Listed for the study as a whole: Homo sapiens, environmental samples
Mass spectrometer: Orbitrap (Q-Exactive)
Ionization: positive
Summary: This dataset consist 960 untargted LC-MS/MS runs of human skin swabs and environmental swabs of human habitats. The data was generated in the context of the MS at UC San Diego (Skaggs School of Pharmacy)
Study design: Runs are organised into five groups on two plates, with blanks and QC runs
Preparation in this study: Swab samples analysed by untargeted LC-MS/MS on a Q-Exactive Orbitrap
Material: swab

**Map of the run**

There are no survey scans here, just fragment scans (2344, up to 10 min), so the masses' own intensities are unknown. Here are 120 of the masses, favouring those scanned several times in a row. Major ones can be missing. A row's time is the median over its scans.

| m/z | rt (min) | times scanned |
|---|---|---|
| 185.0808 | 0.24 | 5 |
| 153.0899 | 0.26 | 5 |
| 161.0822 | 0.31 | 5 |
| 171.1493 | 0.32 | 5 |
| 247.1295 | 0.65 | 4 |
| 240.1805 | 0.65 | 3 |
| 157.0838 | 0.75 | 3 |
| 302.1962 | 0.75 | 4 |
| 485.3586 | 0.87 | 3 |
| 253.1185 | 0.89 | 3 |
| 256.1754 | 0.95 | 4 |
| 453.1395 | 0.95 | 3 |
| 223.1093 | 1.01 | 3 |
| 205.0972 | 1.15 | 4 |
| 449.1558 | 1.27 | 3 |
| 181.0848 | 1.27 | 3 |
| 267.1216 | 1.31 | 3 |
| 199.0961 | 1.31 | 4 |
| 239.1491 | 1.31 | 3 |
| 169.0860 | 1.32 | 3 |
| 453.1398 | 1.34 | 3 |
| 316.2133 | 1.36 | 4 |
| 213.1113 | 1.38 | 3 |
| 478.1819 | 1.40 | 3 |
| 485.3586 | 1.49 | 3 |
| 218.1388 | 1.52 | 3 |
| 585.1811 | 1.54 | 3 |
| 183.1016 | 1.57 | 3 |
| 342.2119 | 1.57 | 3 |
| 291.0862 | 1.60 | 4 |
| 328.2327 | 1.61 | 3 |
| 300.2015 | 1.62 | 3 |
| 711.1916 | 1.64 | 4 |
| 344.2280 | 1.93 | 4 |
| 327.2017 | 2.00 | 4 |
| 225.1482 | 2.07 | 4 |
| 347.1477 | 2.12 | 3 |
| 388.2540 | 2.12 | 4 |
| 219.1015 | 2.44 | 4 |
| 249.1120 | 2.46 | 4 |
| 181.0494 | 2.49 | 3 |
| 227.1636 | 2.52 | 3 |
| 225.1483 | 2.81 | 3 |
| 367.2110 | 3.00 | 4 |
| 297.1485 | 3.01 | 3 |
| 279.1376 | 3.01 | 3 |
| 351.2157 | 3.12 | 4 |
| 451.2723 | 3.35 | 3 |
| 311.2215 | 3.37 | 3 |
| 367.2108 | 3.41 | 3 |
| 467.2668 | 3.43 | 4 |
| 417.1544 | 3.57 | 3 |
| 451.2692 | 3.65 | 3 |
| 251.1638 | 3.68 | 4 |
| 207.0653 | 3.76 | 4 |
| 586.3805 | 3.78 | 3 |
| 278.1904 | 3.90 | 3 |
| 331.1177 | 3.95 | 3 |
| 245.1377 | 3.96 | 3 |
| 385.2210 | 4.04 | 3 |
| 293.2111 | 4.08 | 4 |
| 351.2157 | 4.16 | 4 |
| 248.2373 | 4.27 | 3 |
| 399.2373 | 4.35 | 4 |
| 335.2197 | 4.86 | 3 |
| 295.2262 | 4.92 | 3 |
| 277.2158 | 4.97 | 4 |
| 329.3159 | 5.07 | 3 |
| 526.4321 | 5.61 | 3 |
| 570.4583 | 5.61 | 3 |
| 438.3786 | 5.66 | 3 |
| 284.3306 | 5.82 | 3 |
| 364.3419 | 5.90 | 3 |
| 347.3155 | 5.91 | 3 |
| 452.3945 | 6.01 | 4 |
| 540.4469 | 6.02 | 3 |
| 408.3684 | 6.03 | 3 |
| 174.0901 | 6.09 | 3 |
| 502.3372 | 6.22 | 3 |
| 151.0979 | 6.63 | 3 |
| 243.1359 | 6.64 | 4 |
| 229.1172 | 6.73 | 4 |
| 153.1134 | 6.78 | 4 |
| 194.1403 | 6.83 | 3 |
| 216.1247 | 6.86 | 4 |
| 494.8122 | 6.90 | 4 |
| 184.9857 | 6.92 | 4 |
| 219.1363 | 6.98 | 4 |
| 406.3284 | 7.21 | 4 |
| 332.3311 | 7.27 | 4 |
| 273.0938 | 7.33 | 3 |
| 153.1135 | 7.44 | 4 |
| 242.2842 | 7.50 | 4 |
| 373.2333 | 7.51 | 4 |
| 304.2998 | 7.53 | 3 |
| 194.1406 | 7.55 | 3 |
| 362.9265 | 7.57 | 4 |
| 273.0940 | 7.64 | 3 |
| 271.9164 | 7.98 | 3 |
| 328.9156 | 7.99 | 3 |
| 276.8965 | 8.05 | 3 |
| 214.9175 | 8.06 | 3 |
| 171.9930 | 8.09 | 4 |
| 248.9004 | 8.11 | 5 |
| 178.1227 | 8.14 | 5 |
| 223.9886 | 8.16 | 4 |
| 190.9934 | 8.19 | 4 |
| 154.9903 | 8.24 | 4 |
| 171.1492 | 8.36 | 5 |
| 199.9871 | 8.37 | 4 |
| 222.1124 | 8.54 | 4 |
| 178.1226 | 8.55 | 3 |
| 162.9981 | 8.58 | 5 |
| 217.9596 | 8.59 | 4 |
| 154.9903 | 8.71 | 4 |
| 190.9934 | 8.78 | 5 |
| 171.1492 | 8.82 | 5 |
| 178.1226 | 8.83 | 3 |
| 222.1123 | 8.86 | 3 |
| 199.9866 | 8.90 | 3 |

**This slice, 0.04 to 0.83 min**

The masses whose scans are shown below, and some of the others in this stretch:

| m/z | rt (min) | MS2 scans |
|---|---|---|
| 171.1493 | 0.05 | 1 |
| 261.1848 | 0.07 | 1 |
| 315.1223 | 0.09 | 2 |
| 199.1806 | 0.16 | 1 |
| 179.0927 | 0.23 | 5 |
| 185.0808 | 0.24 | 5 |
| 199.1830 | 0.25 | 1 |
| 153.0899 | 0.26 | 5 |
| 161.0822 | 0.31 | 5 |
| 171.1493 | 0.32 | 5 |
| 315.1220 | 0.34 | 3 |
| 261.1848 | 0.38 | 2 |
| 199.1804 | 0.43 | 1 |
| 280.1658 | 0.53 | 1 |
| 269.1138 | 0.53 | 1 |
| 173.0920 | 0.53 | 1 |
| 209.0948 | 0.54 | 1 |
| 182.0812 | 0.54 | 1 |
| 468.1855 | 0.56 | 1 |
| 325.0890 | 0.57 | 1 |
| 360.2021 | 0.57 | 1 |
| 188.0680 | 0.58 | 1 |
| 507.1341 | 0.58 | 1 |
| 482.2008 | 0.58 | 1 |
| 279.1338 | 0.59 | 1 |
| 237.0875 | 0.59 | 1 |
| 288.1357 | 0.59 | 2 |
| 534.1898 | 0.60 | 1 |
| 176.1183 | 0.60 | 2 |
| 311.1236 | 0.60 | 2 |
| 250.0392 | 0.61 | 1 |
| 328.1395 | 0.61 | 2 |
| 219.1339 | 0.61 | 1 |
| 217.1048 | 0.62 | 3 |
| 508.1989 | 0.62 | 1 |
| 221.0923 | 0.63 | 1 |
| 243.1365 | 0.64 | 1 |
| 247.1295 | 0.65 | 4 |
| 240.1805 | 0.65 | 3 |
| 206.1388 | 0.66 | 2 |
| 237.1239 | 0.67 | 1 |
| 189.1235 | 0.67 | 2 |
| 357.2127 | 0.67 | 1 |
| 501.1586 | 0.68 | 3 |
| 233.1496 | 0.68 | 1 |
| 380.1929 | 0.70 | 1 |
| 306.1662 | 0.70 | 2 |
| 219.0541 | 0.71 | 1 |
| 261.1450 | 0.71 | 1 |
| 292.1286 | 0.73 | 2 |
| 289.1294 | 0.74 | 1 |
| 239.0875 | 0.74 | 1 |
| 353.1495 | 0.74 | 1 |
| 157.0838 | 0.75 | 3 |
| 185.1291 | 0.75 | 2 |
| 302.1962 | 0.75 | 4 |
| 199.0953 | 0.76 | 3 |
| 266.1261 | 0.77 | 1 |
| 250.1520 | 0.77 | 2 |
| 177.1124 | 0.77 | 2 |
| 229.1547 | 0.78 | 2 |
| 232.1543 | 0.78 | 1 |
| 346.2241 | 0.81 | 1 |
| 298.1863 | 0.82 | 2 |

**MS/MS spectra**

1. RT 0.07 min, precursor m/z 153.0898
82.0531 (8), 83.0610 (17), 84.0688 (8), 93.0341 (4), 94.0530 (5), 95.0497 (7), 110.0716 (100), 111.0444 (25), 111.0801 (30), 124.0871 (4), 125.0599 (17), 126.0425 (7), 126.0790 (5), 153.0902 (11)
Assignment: Ion C9H13O2+, likely [M+H]+ of C9H12O2; structure open.

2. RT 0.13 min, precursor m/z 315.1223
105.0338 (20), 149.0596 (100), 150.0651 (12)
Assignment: Likely Diethylene glycol dibenzoate, O=C(OCCOCCOC(=O)c1ccccc1)c1ccccc1 or a close isomer (C18H18O5, [M+H]+).
Possible structures for C18H18O5 [M+H]+ (probability):
- Diethylene glycol dibenzoate, O=C(OCCOCCOC(=O)c1ccccc1)c1ccccc1 42%
- something else 58%
Peak assignments:
- 105.0338: C7H5O+
- 149.0596: C9H9O2+

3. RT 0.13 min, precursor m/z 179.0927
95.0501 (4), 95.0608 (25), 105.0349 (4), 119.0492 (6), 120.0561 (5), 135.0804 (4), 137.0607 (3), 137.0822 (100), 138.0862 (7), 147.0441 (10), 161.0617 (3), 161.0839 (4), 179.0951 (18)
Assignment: Ion formula probably C8H11N4O+. A better scan would help confirm this.
Peak assignments:
- 95.0501: C6H7O+
- 95.0608: C5H7N2+
- 120.0561: C6H6N3+
- 137.0822: C6H9N4+

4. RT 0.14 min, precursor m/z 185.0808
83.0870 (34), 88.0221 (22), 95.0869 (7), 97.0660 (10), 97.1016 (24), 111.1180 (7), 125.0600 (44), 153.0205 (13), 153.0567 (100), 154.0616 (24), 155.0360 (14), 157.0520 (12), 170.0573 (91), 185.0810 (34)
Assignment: Ion C9H13O4+, likely [M+H]+ of C9H12O4; structure open.

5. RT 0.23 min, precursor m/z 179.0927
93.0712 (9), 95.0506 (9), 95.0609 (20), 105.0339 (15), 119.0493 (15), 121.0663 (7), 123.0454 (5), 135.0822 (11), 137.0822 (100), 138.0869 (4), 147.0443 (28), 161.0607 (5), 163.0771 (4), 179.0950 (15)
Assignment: Ion formula probably C8H11N4O+. A better scan would help confirm this.
Peak assignments:
- 95.0609: C5H7N2+
- 137.0822: C6H9N4+

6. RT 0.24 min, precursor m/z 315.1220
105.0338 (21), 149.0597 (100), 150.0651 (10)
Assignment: Likely Diethylene glycol dibenzoate, O=C(OCCOCCOC(=O)c1ccccc1)c1ccccc1 or a close isomer (C18H18O5, [M+H]+).
Possible structures for C18H18O5 [M+H]+ (probability):
- Diethylene glycol dibenzoate, O=C(OCCOCCOC(=O)c1ccccc1)c1ccccc1 42%
- something else 58%
Peak assignments:
- 105.0338: C7H5O+
- 149.0597: C9H9O2+

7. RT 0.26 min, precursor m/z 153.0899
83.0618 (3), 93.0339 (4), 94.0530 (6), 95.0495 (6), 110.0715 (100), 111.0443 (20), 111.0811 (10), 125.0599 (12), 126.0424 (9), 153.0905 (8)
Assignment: Ion C9H13O2+, likely [M+H]+ of C9H12O2; structure open.

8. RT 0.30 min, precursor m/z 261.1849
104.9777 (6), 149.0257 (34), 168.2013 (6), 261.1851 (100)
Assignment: Ion formula probably C17H25O2+. A better scan would help confirm this.

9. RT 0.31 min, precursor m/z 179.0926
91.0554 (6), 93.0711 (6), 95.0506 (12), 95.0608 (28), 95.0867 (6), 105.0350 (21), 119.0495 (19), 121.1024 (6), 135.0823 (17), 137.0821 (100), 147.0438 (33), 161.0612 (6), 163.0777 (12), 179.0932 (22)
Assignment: Ion formula probably C8H11N4O+. A better scan would help confirm this.
Peak assignments:
- 95.0608: C5H7N2+
- 137.0821: C6H9N4+
- 179.0932: precursor

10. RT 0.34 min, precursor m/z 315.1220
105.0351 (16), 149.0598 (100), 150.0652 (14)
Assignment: Ion C18H19O5+, likely [M+H]+ of C18H18O5; structure open. A better scan would help confirm this.
Possible structures for C18H18O5 [M+H]+ (probability):
- Diethylene glycol dibenzoate, O=C(OCCOCCOC(=O)c1ccccc1)c1ccccc1 12%
- something else 88%
Peak assignments:
- 149.0598: C9H9O2+

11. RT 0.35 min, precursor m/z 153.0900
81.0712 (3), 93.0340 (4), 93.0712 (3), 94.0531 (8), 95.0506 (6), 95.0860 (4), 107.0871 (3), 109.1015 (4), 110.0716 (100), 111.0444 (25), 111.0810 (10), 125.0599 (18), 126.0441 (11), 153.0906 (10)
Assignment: Ion C9H13O2+, likely [M+H]+ of C9H12O2; structure open.

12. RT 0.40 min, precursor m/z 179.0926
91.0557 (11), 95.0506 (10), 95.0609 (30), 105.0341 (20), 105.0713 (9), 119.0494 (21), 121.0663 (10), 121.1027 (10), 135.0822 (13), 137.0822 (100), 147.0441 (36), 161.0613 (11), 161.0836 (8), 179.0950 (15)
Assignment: Ion formula probably C8H11N4O+. A better scan would help confirm this.
Peak assignments:
- 95.0609: C5H7N2+
- 137.0822: C6H9N4+

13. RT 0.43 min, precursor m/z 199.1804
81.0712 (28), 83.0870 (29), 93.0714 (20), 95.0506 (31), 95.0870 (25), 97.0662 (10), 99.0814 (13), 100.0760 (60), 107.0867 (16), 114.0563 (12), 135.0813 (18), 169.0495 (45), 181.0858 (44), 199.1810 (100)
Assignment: Ion formula probably C11H23N2O+. This ion alone may not settle the call.

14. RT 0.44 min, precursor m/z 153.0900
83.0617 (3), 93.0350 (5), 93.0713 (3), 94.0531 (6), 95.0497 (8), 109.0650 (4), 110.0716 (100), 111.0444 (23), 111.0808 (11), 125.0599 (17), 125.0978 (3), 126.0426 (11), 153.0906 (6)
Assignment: Ion C9H13O2+, likely [M+H]+ of C9H12O2; structure open.

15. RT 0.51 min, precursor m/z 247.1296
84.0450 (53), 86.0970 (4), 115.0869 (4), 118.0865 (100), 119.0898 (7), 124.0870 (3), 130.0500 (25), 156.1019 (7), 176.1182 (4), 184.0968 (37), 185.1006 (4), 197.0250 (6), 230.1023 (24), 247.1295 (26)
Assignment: Likely gamma-glutamylvaline, CC(C)C(NC(=O)CCC(N)C(=O)O)C(=O)O (C10H18N2O5, [M+H]+). Likely class: Carboxylic acids and derivatives.
Possible structures for C10H18N2O5 [M+H]+ (probability):
- gamma-glutamylvaline, CC(C)C(NC(=O)CCC(N)C(=O)O)C(=O)O 71%
- 2-amino-5-[[(1S)-1-carboxybutyl]amino]-5-oxopentanoic acid, CCCC(NC(=O)CCC(N)C(=O)O)C(=O)O 8%
- something else 21%
Peak assignments:
- 84.0450: C4H6NO+
- 86.0970: C5H12N+
- 118.0865: C5H12NO2+ (piece *NC(C(=O)O)C(C)C)
- 130.0500: C5H8NO3+ (piece *C(=O)CCC(N)C(=O)O)
- 156.1019: C8H14NO2+
- 184.0968: C9H14NO3+
- 230.1023: C10H16NO5+
- 247.1295: precursor

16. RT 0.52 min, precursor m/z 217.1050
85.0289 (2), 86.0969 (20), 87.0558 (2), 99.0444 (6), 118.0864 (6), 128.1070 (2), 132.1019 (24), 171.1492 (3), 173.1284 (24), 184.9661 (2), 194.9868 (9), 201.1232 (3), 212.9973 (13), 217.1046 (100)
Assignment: Ion formula probably C9H14N4NaO+. A better scan would help confirm this.

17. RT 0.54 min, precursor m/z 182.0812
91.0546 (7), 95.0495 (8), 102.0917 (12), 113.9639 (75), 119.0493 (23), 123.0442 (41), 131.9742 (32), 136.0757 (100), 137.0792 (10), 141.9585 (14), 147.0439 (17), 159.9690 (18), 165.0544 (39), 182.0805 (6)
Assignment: Composition C9H12NO3+; not identified further. Likely class: Carboxylic acids and derivatives.
Peak assignments:
- 91.0546: C7H7+
- 95.0495: C6H7O+
- 119.0493: C8H7O+
- 123.0442: C7H7O2+
- 136.0757: C8H10NO+
- 147.0439: C9H7O2+
- 165.0544: C9H9O3+
- 182.0805: precursor

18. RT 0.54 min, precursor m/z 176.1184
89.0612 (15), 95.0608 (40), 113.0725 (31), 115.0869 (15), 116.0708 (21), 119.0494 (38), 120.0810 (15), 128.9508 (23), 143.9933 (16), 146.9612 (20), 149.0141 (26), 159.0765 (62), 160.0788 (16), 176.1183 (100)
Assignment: Ion formula probably C10H14N3+. A better scan would help confirm this. Much of the strong signal is not assigned to this ion.

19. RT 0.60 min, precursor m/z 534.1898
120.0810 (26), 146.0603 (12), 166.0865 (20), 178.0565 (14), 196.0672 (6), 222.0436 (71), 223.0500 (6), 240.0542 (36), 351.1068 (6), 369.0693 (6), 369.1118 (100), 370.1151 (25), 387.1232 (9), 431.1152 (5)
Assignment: Fragments with one fitting formula: 120.0810 C8H10N+. Commonly read as 120.0810 (phenylalanine immonium), though other structures fit. Candidate ion formulas, none certain: C25H32N3O8S+ 0.16. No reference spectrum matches.

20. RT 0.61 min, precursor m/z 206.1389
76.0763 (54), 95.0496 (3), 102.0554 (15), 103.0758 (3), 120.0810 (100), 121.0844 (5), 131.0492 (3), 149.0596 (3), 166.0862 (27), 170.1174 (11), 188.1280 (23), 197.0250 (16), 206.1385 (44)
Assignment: Likely Dexpanthenol, CC(C)(CO)C(O)C(=O)NCCCO (C9H19NO4, [M+H]+).
Possible structures for C9H19NO4 [M+H]+ (probability):
- Dexpanthenol, CC(C)(CO)C(O)C(=O)NCCCO 74%
- something else 26%
Peak assignments:
- 76.0763: C3H10NO+
- 102.0554: C4H8NO2+ (piece *C(=O)NCCCO)
- 120.0810: C8H10N+
- 170.1174: C9H16NO2+
- 188.1280: C9H18NO3+
- 206.1385: precursor

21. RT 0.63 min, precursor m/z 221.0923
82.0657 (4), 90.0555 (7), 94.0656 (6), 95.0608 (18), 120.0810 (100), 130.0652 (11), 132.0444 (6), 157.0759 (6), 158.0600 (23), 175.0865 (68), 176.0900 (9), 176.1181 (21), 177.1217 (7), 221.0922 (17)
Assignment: Ion C11H13N2O3+, likely [M+H]+ of C11H12N2O3; structure open.
Possible structures for C11H12N2O3 [M+H]+ (probability):
- Oxindolylalanine, NC(CC1C(=O)Nc2ccccc21)C(=O)O 33%
- O=C(O)C1CC2c3ccccc3NOC2N1 3%
- something else 64%
Peak assignments:
- 82.0657: C5H8N+
- 90.0555: C3H8NO2+
- 94.0656: C6H8N+
- 95.0608: C5H7N2+
- 120.0810: C8H10N+
- 130.0652: C9H8N+
- 132.0444: C8H6NO+
- 157.0759: C10H9N2+
- 158.0600: C10H8NO+
- 175.0865: C10H11N2O+
- 221.0922: precursor

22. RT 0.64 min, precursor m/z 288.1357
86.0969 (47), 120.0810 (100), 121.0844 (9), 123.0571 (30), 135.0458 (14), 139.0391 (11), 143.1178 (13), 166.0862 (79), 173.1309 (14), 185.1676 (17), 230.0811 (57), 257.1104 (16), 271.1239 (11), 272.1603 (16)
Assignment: Fragments with one fitting formula: 143.1178 C7H15N2O+, 139.0391 C7H7O3+, 120.0810 C8H10N+, 86.0969 C5H12N+. Commonly read as 120.0810 (phenylalanine immonium), 86.0969 (leucine or isoleucine immonium), though other structures fit. No formula scored well. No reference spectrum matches.

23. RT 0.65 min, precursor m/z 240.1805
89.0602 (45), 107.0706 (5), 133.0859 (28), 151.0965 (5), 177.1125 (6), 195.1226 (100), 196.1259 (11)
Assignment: Likely 3,6,9,12-Tetraoxatetradecan-1-ol, CCOCCOCCOCCOCCO (C10H22O5, [M+NH4]+).
Possible structures for C10H22O5 [M+NH4]+ (probability):
- 3,6,9,12-Tetraoxatetradecan-1-ol, CCOCCOCCOCCOCCO 73%
- something else 27%
Peak assignments:
- 89.0602: C4H9O2+
- 107.0706: C4H11O3+ (piece *OCCOCCO)
- 151.0965: C6H15O4+ (piece *OCCOCCOCCO)
- 177.1125: C8H17O4+
- 195.1226: C8H19O5+

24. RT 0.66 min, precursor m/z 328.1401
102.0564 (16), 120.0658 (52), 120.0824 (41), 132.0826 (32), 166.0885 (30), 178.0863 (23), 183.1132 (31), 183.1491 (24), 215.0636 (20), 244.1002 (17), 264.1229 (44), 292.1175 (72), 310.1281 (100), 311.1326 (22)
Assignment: Ion C15H22NO7+, likely [M+H]+ of C15H21NO7; structure open.

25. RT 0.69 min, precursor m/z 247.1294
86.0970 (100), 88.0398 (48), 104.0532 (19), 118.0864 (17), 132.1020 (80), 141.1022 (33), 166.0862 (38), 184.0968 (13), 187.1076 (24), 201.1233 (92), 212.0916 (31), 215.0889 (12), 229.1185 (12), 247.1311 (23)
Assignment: Ion C10H19N2O5+, likely [M+H]+ of C10H18N2O5; structure open.
Possible structures for C10H18N2O5 [M+H]+ (probability):
- Asp-Ile, CCC(C)C(NC(=O)C(N)CC(=O)O)C(=O)O 23%
- aspartylleucine, CC(C)CC(NC(=O)C(N)CC(=O)O)C(=O)O 15%
- something else 62%
Peak assignments:
- 86.0970: C5H12N+
- 88.0398: C3H6NO2+
- 118.0864: C5H12NO2+
- 132.1020: C6H14NO2+
- 141.1022: C7H13N2O+
- 166.0862: C9H12NO2+
- 184.0968: C9H14NO3+
- 187.1076: C8H15N2O3+
- 201.1233: C9H17N2O3+
- 212.0916: C10H14NO4+
- 229.1185: C10H17N2O4+
- 247.1311: precursor

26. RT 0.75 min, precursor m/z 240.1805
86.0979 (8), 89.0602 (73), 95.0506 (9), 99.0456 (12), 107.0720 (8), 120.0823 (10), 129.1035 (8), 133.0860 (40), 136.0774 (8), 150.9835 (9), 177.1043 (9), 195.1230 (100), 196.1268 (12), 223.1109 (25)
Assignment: Likely 3,6,9,12-Tetraoxatetradecan-1-ol, CCOCCOCCOCCOCCO (C10H22O5, [M+NH4]+). A better scan would help confirm this.
Possible structures for C10H22O5 [M+NH4]+ (probability):
- 3,6,9,12-Tetraoxatetradecan-1-ol, CCOCCOCCOCCOCCO 72%
- something else 28%
Peak assignments:
- 89.0602: C4H9O2+
- 195.1230: C8H19O5+

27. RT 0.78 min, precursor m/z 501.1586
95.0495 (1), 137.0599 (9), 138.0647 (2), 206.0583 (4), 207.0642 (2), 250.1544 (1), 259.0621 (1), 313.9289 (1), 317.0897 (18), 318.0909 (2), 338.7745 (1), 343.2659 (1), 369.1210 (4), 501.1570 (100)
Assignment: Ion formula probably C20H30NaO13+. A better scan would help confirm this.

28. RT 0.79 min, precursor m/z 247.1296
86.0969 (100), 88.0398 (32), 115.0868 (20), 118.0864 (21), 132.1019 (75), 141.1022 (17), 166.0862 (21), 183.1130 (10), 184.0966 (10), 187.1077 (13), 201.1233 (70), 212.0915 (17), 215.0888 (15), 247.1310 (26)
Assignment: Ion C10H19N2O5+, likely [M+H]+ of C10H18N2O5; structure open.
Peak assignments:
- 86.0969: C5H12N+
- 88.0398: C3H6NO2+
- 115.0868: C5H11N2O+
- 118.0864: C5H12NO2+
- 132.1019: C6H14NO2+
- 141.1022: C7H13N2O+
- 166.0862: C9H12NO2+
- 183.1130: C9H15N2O2+
- 184.0966: C9H14NO3+
- 187.1077: C8H15N2O3+
- 201.1233: C9H17N2O3+
- 212.0915: C10H14NO4+
- 247.1310: precursor

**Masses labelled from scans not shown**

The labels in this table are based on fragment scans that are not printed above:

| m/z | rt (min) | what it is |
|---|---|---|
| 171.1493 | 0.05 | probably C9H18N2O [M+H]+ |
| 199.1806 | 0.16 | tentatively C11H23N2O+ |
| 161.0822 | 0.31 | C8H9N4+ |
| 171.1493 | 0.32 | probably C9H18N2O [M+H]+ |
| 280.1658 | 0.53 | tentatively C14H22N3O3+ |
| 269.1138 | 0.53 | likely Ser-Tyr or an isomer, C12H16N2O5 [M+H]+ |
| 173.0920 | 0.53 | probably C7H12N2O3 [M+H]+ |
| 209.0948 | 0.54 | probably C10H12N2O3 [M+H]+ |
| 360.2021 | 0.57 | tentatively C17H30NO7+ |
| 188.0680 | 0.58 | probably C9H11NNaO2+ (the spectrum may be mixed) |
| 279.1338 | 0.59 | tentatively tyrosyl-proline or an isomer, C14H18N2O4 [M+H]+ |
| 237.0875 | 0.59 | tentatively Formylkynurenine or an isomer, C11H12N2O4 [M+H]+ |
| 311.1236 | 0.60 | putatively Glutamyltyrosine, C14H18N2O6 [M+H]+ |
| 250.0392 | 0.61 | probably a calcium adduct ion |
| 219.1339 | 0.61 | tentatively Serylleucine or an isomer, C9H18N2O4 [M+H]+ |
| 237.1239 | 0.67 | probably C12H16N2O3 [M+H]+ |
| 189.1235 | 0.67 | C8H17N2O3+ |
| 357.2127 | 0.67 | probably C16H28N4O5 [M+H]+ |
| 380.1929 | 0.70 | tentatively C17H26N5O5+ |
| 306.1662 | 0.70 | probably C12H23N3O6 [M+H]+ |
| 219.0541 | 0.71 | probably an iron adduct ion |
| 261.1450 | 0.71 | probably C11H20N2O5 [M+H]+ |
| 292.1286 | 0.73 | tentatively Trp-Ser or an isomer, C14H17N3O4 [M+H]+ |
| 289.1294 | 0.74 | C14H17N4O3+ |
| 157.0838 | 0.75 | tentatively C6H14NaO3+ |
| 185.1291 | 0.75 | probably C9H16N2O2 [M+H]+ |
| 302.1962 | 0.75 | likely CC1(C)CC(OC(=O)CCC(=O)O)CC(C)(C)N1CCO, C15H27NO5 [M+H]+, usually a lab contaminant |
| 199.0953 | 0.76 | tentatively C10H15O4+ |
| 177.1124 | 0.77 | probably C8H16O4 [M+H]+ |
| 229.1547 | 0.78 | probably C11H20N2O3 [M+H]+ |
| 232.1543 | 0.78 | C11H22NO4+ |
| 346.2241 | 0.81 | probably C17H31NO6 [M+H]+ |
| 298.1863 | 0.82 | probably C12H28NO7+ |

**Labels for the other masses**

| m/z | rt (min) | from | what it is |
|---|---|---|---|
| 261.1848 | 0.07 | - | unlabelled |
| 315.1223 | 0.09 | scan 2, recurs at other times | likely Diethylene glycol dibenzoate or an isomer, C18H18O5 [M+H]+, usually a lab contaminant (perhaps background, or a peak's tail) |
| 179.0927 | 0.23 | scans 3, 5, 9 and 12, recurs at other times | tentatively C8H11N4O+ (perhaps background, or a peak's tail) |
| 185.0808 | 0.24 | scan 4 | probably C9H12O4 [M+H]+ |
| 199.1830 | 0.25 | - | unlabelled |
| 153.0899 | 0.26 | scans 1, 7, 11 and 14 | probably C9H12O2 [M+H]+ |
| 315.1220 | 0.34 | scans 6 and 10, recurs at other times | likely Diethylene glycol dibenzoate or an isomer, C18H18O5 [M+H]+, usually a lab contaminant (perhaps background, or a peak's tail) |
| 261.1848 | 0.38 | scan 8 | tentatively C17H25O2+ |
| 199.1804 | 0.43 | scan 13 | tentatively C11H23N2O+ |
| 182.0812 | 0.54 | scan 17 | C9H12NO3+ |
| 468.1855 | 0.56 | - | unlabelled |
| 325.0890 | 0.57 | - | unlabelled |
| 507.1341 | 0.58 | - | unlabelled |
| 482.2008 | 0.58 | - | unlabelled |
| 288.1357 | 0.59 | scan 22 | unlabelled |
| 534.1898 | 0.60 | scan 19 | unlabelled |
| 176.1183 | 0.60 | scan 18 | tentatively C10H14N3+ (the spectrum may be mixed) |
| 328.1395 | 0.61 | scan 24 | probably C15H21NO7 [M+H]+ |
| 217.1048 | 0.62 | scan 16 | tentatively C9H14N4NaO+ |
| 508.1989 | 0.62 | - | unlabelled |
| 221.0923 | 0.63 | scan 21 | probably C11H12N2O3 [M+H]+ |
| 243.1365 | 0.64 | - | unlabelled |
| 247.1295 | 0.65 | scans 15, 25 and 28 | likely gamma-glutamylvaline, C10H18N2O5 [M+H]+ |
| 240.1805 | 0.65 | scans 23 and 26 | likely 3,6,9,12-Tetraoxatetradecan-1-ol, C10H22O5 [M+NH4]+, usually a lab contaminant |
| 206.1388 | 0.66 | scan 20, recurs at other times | likely Dexpanthenol, C9H19NO4 [M+H]+ (perhaps background, or a peak's tail) |
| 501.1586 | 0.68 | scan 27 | tentatively C20H30NaO13+ |
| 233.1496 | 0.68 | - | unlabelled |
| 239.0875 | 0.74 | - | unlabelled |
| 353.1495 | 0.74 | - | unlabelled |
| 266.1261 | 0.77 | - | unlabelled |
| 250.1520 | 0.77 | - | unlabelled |